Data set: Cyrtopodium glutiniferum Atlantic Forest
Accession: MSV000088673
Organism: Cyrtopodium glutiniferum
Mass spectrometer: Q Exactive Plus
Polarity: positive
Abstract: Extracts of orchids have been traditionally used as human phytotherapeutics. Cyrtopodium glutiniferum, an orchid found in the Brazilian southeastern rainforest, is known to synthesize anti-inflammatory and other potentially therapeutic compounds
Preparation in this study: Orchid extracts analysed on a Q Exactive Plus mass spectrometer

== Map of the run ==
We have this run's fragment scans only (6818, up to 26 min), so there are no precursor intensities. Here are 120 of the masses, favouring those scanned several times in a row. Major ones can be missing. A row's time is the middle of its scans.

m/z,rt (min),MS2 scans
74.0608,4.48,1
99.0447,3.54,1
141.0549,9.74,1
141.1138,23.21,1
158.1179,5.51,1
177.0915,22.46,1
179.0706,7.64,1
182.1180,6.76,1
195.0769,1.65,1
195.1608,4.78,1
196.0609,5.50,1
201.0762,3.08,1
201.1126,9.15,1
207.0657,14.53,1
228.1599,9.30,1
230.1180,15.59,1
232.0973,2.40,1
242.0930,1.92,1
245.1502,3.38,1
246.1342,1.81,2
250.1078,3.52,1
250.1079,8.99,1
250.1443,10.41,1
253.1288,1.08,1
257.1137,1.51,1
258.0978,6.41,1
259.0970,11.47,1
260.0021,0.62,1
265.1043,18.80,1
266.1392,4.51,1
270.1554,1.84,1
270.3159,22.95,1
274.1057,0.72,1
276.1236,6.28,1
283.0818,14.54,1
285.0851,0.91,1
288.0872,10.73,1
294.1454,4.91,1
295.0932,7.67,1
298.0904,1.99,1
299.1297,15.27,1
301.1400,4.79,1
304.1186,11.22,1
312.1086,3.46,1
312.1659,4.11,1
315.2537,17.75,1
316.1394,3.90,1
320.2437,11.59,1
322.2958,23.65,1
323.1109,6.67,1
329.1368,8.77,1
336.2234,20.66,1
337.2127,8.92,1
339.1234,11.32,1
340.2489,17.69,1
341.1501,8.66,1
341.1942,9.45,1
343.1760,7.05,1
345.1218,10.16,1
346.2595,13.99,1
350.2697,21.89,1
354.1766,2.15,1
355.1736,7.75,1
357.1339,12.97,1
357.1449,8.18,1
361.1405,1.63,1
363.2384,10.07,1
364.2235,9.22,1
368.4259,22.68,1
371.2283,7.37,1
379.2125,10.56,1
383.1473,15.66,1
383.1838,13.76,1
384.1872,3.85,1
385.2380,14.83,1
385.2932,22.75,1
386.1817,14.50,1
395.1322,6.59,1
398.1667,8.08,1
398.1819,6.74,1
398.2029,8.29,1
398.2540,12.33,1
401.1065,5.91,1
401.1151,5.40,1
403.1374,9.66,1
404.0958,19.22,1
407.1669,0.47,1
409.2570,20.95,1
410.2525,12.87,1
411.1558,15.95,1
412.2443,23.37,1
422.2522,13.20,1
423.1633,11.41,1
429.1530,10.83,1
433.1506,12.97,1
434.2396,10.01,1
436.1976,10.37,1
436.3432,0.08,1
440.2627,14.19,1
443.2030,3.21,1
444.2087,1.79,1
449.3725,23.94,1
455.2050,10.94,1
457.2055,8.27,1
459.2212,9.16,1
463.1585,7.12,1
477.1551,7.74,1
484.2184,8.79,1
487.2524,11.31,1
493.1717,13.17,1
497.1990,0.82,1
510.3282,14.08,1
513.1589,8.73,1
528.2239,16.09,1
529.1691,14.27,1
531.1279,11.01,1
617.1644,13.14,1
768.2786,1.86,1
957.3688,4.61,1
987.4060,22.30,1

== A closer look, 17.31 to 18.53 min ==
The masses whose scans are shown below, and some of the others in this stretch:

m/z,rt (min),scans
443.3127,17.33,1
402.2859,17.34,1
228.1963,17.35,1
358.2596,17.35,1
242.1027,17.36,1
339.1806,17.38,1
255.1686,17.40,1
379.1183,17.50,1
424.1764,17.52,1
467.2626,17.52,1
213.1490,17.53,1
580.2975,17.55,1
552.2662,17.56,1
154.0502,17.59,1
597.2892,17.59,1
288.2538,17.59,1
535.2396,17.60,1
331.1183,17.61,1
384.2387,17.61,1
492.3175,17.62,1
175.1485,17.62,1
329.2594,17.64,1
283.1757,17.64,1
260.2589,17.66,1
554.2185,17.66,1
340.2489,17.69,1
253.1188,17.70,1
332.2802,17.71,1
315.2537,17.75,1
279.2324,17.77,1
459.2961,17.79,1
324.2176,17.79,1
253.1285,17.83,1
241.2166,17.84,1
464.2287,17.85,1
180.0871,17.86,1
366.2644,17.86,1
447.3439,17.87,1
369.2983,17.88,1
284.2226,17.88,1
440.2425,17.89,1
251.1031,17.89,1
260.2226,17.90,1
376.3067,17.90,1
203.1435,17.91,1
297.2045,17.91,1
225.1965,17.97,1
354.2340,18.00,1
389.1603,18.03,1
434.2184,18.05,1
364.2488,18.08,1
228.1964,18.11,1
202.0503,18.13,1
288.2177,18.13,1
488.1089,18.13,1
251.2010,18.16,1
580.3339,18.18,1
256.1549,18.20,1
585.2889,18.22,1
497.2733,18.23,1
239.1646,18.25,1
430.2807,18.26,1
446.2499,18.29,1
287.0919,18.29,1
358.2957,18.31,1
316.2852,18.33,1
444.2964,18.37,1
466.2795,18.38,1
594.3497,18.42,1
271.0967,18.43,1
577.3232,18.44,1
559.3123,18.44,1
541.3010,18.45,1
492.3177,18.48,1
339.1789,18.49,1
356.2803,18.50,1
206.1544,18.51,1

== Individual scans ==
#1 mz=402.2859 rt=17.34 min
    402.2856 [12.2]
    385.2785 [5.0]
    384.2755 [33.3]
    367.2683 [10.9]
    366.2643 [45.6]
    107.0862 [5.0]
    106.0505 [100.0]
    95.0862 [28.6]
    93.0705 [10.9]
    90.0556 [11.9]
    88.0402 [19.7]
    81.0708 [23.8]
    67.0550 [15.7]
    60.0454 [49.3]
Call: Fragments: 384.2755 C21H38NO5+, 106.0505 C3H8NO3+, 60.0454 C2H6NO+. C21H40NO6+; most likely C21H39NO6 as [M+H]+. No structure assigned.

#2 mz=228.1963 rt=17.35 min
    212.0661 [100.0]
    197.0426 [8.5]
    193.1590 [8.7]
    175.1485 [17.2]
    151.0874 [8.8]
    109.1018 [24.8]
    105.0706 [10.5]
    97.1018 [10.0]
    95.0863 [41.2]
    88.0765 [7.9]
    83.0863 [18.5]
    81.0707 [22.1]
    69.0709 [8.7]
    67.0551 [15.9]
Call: Assigned product ions: 109.1018 C8H13+, 95.0863 C7H11+, 83.0863 C6H11+, 81.0707 C6H9+. Composition C13H26NO2+; not identified further.

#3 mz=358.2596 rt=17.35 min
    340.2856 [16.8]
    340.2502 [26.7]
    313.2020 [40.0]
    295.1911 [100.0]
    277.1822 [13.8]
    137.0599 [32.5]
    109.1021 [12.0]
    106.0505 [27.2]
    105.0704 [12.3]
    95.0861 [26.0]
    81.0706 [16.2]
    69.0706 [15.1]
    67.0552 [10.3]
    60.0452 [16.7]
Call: C19H36NO5+; most likely C19H35NO5 as [M+H]+. No structure assigned.

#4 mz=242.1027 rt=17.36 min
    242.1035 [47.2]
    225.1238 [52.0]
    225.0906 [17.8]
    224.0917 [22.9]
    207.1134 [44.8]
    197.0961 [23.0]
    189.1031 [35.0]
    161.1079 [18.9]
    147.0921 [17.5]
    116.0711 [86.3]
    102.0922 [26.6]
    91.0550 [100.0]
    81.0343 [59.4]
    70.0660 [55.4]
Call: Tentative composition C11H16NO5+.

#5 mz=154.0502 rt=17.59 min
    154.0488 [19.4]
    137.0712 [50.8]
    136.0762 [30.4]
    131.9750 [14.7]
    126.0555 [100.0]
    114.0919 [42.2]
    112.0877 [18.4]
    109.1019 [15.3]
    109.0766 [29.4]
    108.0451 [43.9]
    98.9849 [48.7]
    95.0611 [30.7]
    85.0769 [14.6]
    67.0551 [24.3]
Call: C7H8NO3+; most likely C7H7NO3 as [M+H]+. No structure assigned. Much of the strong signal is not assigned to this ion.

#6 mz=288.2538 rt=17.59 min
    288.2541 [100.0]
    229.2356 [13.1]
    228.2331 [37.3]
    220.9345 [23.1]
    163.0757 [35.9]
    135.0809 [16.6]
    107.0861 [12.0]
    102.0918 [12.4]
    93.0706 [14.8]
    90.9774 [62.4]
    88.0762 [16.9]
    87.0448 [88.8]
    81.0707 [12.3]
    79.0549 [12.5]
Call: C16H34NO3+; most likely C16H33NO3 as [M+H]+. No structure assigned.

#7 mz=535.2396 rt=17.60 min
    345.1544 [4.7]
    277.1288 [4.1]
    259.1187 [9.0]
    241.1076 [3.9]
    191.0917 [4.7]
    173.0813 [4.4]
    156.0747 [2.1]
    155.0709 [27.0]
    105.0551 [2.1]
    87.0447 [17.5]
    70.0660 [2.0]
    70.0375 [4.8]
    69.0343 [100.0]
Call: Likely CC(O)CC(=O)OC(C)CC(=O)OC(C)CC(=O)OC(C)CC(=O)OC(C)CC(=O)OC(C)CC(=O)O (C24H38O13, [M+H]+).
Ranked candidates for C24H38O13 [M+H]+:
72% CC(O)CC(=O)OC(C)CC(=O)OC(C)CC(=O)OC(C)CC(=O)OC(C)CC(=O)OC(C)CC(=O)O
28% not listed

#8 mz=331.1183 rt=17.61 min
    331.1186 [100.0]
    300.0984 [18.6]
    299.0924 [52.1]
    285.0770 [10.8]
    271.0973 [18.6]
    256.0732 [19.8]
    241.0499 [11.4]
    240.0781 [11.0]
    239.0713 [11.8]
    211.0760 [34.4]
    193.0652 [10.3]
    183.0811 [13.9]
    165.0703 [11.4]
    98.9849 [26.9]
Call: C18H19O6+; most likely C18H18O6 as [M+H]+. No structure assigned.

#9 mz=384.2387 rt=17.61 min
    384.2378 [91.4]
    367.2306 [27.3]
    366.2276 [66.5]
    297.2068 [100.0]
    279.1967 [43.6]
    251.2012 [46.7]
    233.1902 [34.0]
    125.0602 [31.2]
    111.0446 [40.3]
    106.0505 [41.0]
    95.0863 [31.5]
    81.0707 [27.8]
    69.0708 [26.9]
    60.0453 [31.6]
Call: Low-mass fragments fit 125.0602 C7H9O2+, 111.0446 C6H7O2+, 106.0505 C3H8NO3+, 95.0863 C7H11+, 81.0707 C6H9+.

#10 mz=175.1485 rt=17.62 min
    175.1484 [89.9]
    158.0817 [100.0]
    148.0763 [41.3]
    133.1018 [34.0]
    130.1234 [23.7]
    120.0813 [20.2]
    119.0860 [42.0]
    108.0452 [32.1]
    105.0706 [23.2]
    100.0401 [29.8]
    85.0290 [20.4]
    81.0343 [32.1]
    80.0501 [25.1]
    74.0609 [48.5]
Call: Mass differences fit C3H6 to 133.1018, C4H8 to 119.0860. Low-mass fragments fit 133.1018 C10H13+, 119.0860 C9H11+, 105.0706 C8H9+.

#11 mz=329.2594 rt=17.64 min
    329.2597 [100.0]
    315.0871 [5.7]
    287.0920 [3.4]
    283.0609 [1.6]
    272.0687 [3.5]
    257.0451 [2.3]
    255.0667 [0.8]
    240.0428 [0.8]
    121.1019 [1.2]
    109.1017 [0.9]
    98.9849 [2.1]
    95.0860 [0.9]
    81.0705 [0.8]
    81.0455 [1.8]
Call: Fragments: 121.1019 C9H13+, 109.1017 C8H13+, 95.0860 C7H11+, 81.0705 C6H9+, 81.0455 C4H5N2+. Composition C21H33N2O+; not identified further.

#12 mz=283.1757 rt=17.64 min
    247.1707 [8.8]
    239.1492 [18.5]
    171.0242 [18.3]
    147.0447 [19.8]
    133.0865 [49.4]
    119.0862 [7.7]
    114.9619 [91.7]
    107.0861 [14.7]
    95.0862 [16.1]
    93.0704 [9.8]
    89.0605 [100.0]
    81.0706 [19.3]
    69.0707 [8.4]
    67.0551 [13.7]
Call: Fragment formulas: 133.0865 C6H13O3+, 89.0605 C4H9O2+, 81.0706 C6H9+. [M+H]+ of C12H26O7; best candidate, uncertain: Hexaethylene glycol, OCCOCCOCCOCCOCCOCCO.
Ranked candidates for C12H26O7 [M+H]+:
57% Hexaethylene glycol, OCCOCCOCCOCCOCCOCCO
4% CC(OCCOCCO)OC(C)OCCOCCO
39% not listed

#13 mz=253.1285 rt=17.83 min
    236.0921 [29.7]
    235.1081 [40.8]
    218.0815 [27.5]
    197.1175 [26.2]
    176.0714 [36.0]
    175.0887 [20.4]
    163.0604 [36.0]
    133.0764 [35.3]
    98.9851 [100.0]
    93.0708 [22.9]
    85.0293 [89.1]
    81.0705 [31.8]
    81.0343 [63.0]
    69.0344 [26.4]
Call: Low-mass fragments fit 133.0764 C8H9N2+, 93.0708 C7H9+, 85.0293 C4H5O2+.

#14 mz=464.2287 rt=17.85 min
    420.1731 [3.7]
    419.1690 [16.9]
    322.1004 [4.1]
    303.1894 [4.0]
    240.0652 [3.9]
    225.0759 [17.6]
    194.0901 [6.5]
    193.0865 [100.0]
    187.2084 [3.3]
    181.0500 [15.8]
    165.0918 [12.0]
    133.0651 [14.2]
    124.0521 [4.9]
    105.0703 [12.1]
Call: C24H34NO8+; most likely C24H30O8 as [M+NH4]+. No structure assigned.

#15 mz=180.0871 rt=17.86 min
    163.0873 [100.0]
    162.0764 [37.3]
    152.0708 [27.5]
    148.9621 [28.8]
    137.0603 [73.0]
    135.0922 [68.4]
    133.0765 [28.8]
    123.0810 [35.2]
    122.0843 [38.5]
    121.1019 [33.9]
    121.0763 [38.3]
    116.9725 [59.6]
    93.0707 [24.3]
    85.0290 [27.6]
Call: Assigned ions: 162.0764 C6H12NO4+, 85.0290 C4H5O2+. C6H14NO5+; most likely C6H13NO5 as [M+H]+. No structure assigned. Much of the strong signal is not assigned to this ion.

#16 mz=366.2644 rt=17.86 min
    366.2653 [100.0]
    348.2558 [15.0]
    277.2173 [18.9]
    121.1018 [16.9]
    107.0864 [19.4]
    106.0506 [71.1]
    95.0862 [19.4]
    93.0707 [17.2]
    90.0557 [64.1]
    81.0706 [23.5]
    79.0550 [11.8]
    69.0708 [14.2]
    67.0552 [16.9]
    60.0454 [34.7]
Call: Peaks explained: 106.0506 C3H8NO3+, 90.0557 C3H8NO2+. C21H36NO4+; most likely C21H35NO4 as [M+H]+. No structure assigned. Likely class: Carboxylic acids and derivatives.

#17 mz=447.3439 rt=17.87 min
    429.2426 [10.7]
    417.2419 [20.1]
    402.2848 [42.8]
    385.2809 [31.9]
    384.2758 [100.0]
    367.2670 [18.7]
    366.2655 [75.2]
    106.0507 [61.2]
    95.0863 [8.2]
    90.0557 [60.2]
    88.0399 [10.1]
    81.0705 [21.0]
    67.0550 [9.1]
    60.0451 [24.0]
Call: C23H47N2O6+; most likely C23H43NO6 as [M+NH4]+. No structure assigned.

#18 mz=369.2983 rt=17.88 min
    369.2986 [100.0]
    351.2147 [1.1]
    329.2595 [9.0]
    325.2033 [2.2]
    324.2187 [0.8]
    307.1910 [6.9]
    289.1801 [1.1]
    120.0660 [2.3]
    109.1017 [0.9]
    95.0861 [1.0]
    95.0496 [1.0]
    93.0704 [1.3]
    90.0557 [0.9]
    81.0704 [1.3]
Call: Low-mass fragments fit 120.0660 C4H10NO3+, 95.0861 C7H11+, 95.0496 C6H7O+, 93.0704 C7H9+, 81.0704 C6H9+.

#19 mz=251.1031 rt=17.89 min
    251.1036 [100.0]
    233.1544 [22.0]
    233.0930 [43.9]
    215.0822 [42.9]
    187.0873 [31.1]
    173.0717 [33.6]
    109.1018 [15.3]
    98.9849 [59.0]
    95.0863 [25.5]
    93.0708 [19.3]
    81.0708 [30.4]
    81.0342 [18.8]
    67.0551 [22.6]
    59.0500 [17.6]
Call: Tentative composition C12H15N2O4+.
Ranked candidates for C12H14N2O4 [M+H]+:
10% 2-(furan-2-yl)-5-(2S,3S,4-trihydroxybutyl)pyrazine, OCC(O)C(O)Cc1cnc(-c2ccco2)cn1
10% 2-(furan-2-yl)-6-(2S,3S,4-trihydroxybutyl)pyrazine, OCC(O)C(O)Cc1cncc(-c2ccco2)n1
80% not listed

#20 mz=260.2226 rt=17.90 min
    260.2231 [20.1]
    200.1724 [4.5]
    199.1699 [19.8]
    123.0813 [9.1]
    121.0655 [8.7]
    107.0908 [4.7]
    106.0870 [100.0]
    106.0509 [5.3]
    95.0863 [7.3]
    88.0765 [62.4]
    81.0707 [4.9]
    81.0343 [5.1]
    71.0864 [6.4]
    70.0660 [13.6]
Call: Likely N,N-bis(2-hydroxyethyl)decanamide, CCCCCCCCCC(=O)N(CCO)CCO (C14H29NO3, [M+H]+). Likely class: Fatty Acyls.
Ranked candidates for C14H29NO3 [M+H]+:
75% N,N-bis(2-hydroxyethyl)decanamide, CCCCCCCCCC(=O)N(CCO)CCO
25% not listed

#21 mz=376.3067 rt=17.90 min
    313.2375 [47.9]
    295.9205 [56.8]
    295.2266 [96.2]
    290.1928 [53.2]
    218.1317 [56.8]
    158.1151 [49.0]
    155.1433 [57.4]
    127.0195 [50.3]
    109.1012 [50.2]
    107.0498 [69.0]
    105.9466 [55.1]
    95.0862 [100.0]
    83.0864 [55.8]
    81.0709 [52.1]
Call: Tentative composition C20H42NO5+.

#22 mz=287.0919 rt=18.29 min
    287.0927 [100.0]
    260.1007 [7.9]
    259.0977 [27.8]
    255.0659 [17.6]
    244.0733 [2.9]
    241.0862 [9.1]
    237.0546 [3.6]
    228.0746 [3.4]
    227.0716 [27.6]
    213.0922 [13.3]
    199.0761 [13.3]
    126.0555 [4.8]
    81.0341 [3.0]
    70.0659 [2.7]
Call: Peaks explained: 259.0977 C15H15O4+, 227.0716 C14H11O3+. Composition C16H15O5+; not identified further.

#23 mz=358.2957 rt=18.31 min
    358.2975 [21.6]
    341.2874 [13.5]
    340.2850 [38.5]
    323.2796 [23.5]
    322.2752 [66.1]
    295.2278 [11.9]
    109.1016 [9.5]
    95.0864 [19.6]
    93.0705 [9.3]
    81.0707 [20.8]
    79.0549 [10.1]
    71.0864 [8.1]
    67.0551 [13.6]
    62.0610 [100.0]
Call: Composition C20H40NO4+; not identified further.

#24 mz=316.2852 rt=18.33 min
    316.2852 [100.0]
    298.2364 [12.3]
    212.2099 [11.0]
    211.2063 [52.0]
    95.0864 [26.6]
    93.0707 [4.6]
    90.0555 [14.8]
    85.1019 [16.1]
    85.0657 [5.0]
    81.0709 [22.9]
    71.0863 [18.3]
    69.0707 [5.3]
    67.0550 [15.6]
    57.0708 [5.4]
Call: Composition C18H38NO3+; not identified further.

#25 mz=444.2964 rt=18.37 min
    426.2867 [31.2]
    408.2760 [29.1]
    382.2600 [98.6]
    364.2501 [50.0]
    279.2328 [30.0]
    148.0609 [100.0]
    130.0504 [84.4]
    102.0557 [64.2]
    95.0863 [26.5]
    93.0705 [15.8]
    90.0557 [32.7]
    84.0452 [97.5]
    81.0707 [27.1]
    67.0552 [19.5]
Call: Assigned ions: 382.2600 C21H36NO5+, 148.0609 C5H10NO4+, 130.0504 C5H8NO3+, 84.0452 C4H6NO+. C23H42NO7+; most likely C23H41NO7 as [M+H]+. No structure assigned. Likely class: Carboxylic acids and derivatives.
Ranked candidates for C23H41NO7 [M+H]+:
10% 2-(17-carboxyheptadecanoylamino)pentanedioic acid, O=C(O)CCCCCCCCCCCCCCCCC(=O)NC(CCC(=O)O)C(=O)O
90% not listed

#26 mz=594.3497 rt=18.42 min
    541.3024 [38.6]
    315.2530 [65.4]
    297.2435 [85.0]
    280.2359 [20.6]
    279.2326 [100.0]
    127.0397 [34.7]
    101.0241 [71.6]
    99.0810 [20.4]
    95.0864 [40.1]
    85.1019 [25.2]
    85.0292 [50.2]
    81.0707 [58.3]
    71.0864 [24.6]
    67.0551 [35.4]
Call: Assigned ions: 297.2435 C18H33O3+, 279.2326 C18H31O2+, 101.0241 C4H5O3+. C28H52NO12+; most likely C28H48O12 as [M+NH4]+. No structure assigned.

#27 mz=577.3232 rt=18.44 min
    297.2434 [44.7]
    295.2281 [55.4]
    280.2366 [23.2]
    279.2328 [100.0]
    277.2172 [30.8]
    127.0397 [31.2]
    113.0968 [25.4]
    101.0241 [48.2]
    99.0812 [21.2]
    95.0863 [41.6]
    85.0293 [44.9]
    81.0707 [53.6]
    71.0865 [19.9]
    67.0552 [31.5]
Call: Comes out with scan 26, and the two masses fit one molecule, C28H48O12, as [M+NH4]+ there and [M+H]+ here. That would make the ion C28H49O12+.

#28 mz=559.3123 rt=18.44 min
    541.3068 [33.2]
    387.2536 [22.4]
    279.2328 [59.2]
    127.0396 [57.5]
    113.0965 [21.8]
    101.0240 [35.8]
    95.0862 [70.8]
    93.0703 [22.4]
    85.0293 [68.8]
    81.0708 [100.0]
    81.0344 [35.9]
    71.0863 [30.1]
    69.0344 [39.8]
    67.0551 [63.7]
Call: Comes out with scan 26, and together they fit one molecule, C28H48O12, as [M+NH4]+ there and [M+H-H2O]+ here. So this ion is probably C28H47O11+.

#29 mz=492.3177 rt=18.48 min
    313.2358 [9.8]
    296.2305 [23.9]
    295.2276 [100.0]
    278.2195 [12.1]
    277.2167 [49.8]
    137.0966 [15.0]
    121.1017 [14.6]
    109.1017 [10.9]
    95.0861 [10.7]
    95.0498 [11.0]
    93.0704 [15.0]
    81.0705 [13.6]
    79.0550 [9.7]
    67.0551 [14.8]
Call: C24H46NO9+; most likely C24H42O9 as [M+NH4]+. No structure assigned. Likely class: Fatty Acyls.

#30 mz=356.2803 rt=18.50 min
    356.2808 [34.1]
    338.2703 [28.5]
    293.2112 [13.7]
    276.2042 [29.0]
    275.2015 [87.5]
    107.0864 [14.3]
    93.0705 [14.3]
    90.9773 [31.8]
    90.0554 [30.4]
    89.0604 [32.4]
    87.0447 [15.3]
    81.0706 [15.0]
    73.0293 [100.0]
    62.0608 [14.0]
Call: Peaks explained: 338.2703 C20H36NO3+, 275.2015 C18H27O2+, 90.0554 C3H8NO2+, 87.0447 C4H7O2+, 81.0706 C6H9+, 73.0293 C3H5O2+. Composition C20H38NO4+; not identified further.

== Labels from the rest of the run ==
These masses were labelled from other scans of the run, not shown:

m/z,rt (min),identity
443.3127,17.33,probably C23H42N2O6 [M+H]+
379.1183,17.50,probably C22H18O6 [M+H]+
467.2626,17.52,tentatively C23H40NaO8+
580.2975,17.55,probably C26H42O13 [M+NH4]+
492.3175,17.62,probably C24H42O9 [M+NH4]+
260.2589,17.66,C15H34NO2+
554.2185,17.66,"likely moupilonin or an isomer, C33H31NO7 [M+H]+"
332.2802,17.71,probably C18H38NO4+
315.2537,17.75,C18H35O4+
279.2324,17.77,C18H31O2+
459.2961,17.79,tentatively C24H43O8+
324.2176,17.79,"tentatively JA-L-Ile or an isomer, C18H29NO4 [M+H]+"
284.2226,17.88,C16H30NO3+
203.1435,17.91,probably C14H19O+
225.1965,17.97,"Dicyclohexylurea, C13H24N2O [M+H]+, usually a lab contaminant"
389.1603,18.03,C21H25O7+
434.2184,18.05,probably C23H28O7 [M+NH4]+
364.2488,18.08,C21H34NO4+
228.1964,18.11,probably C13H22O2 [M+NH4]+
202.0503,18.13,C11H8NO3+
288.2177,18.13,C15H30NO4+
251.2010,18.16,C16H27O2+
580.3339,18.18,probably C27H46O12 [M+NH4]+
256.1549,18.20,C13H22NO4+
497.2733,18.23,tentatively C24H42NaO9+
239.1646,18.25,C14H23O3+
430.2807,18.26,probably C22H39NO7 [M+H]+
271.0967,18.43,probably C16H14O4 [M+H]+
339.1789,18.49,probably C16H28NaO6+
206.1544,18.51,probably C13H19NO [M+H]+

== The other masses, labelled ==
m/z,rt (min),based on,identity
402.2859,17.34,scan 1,probably C21H39NO6 [M+H]+
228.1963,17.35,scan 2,C13H26NO2+
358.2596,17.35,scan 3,probably C19H35NO5 [M+H]+
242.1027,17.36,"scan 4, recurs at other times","tentatively C11H16NO5+ (perhaps background, or a peak's tail)"
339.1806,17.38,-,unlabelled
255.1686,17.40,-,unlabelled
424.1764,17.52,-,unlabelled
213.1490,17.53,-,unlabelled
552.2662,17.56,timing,"probably [M+NH4]+ of the molecule that gives 535.2396 (C24H38O13), usually a lab contaminant"
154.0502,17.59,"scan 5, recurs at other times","probably C7H7NO3 [M+H]+ (the spectrum may be mixed) (perhaps background, or a peak's tail)"
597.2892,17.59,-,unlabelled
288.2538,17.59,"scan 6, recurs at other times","probably C16H33NO3 [M+H]+ (perhaps background, or a peak's tail)"
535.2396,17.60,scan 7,"likely CC(O)CC(=O)OC(C)CC(=O)OC(C)CC(=O)OC(C)CC(=O)OC(C)CC(=O)OC(C)CC(=O)O, C24H38O13 [M+H]+, usually a lab contaminant"
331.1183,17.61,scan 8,probably C18H18O6 [M+H]+
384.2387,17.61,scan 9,unlabelled
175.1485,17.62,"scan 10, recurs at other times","unlabelled (perhaps background, or a peak's tail)"
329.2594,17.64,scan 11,probably C21H33N2O+
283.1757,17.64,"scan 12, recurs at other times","tentatively Hexaethylene glycol, C12H26O7 [M+H]+, usually a lab contaminant (perhaps background, or a peak's tail)"
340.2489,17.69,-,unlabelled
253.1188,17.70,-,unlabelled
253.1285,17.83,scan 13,unlabelled
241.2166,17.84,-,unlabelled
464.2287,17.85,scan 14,probably C24H30O8 [M+NH4]+
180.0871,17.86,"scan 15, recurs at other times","probably C6H13NO5 [M+H]+ (the spectrum may be mixed) (perhaps background, or a peak's tail)"
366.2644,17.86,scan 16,probably C21H35NO4 [M+H]+
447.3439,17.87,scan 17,probably C23H43NO6 [M+NH4]+
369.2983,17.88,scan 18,unlabelled
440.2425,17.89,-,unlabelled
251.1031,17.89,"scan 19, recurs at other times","tentatively C12H15N2O4+ (perhaps background, or a peak's tail)"
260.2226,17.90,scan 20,"likely N,N-bis(2-hydroxyethyl)decanamide, C14H29NO3 [M+H]+, usually a lab contaminant"
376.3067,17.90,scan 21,tentatively C20H42NO5+
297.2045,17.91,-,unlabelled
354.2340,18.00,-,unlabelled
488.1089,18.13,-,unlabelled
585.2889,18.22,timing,probably [M+Na]+ of the molecule that gives 580.3339 (C27H46O12)
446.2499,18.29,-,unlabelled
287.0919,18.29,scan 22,C16H15O5+
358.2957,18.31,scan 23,C20H40NO4+
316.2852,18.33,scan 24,C18H38NO3+
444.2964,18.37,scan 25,probably C23H41NO7 [M+H]+
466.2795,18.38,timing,probably [M+Na]+ of the molecule that gives 444.2964 (C23H41NO7)
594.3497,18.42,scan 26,probably C28H48O12 [M+NH4]+
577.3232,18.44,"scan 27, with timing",probably [M+H]+ of the molecule that gives 594.3497 (C28H48O12)
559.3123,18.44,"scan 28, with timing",probably [M+H-H2O]+ of the molecule that gives 594.3497 (C28H48O12)
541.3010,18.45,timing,probably [M+H-2H2O]+ of the molecule that gives 594.3497 (C28H48O12)
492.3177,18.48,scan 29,probably C24H42O9 [M+NH4]+
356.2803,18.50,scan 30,C20H38NO4+

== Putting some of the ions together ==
- At 17.60 min, 2 masses probably come from one molecule, likely CC(O)CC(=O)OC(C)CC(=O)OC(C)CC(=O)OC(C)CC(=O)OC(C)CC(=O)OC(C)CC(=O)O (C24H38O13), usually a lab contaminant: 535.2396 [M+H]+ and 552.2662 [M+NH4]+.
- At 18.18 min, 2 masses probably come from one molecule, C27H46O12: 580.3339 [M+NH4]+ and 585.2889 [M+Na]+.
- At 18.37 min, 2 masses probably come from one molecule, C23H41NO7: 444.2964 [M+H]+ and 466.2795 [M+Na]+.
- At 18.42 min, 4 masses probably come from one molecule, C28H48O12: 594.3497 [M+NH4]+, 577.3232 [M+H]+, 559.3123 [M+H-H2O]+ and 541.3010 [M+H-2H2O]+.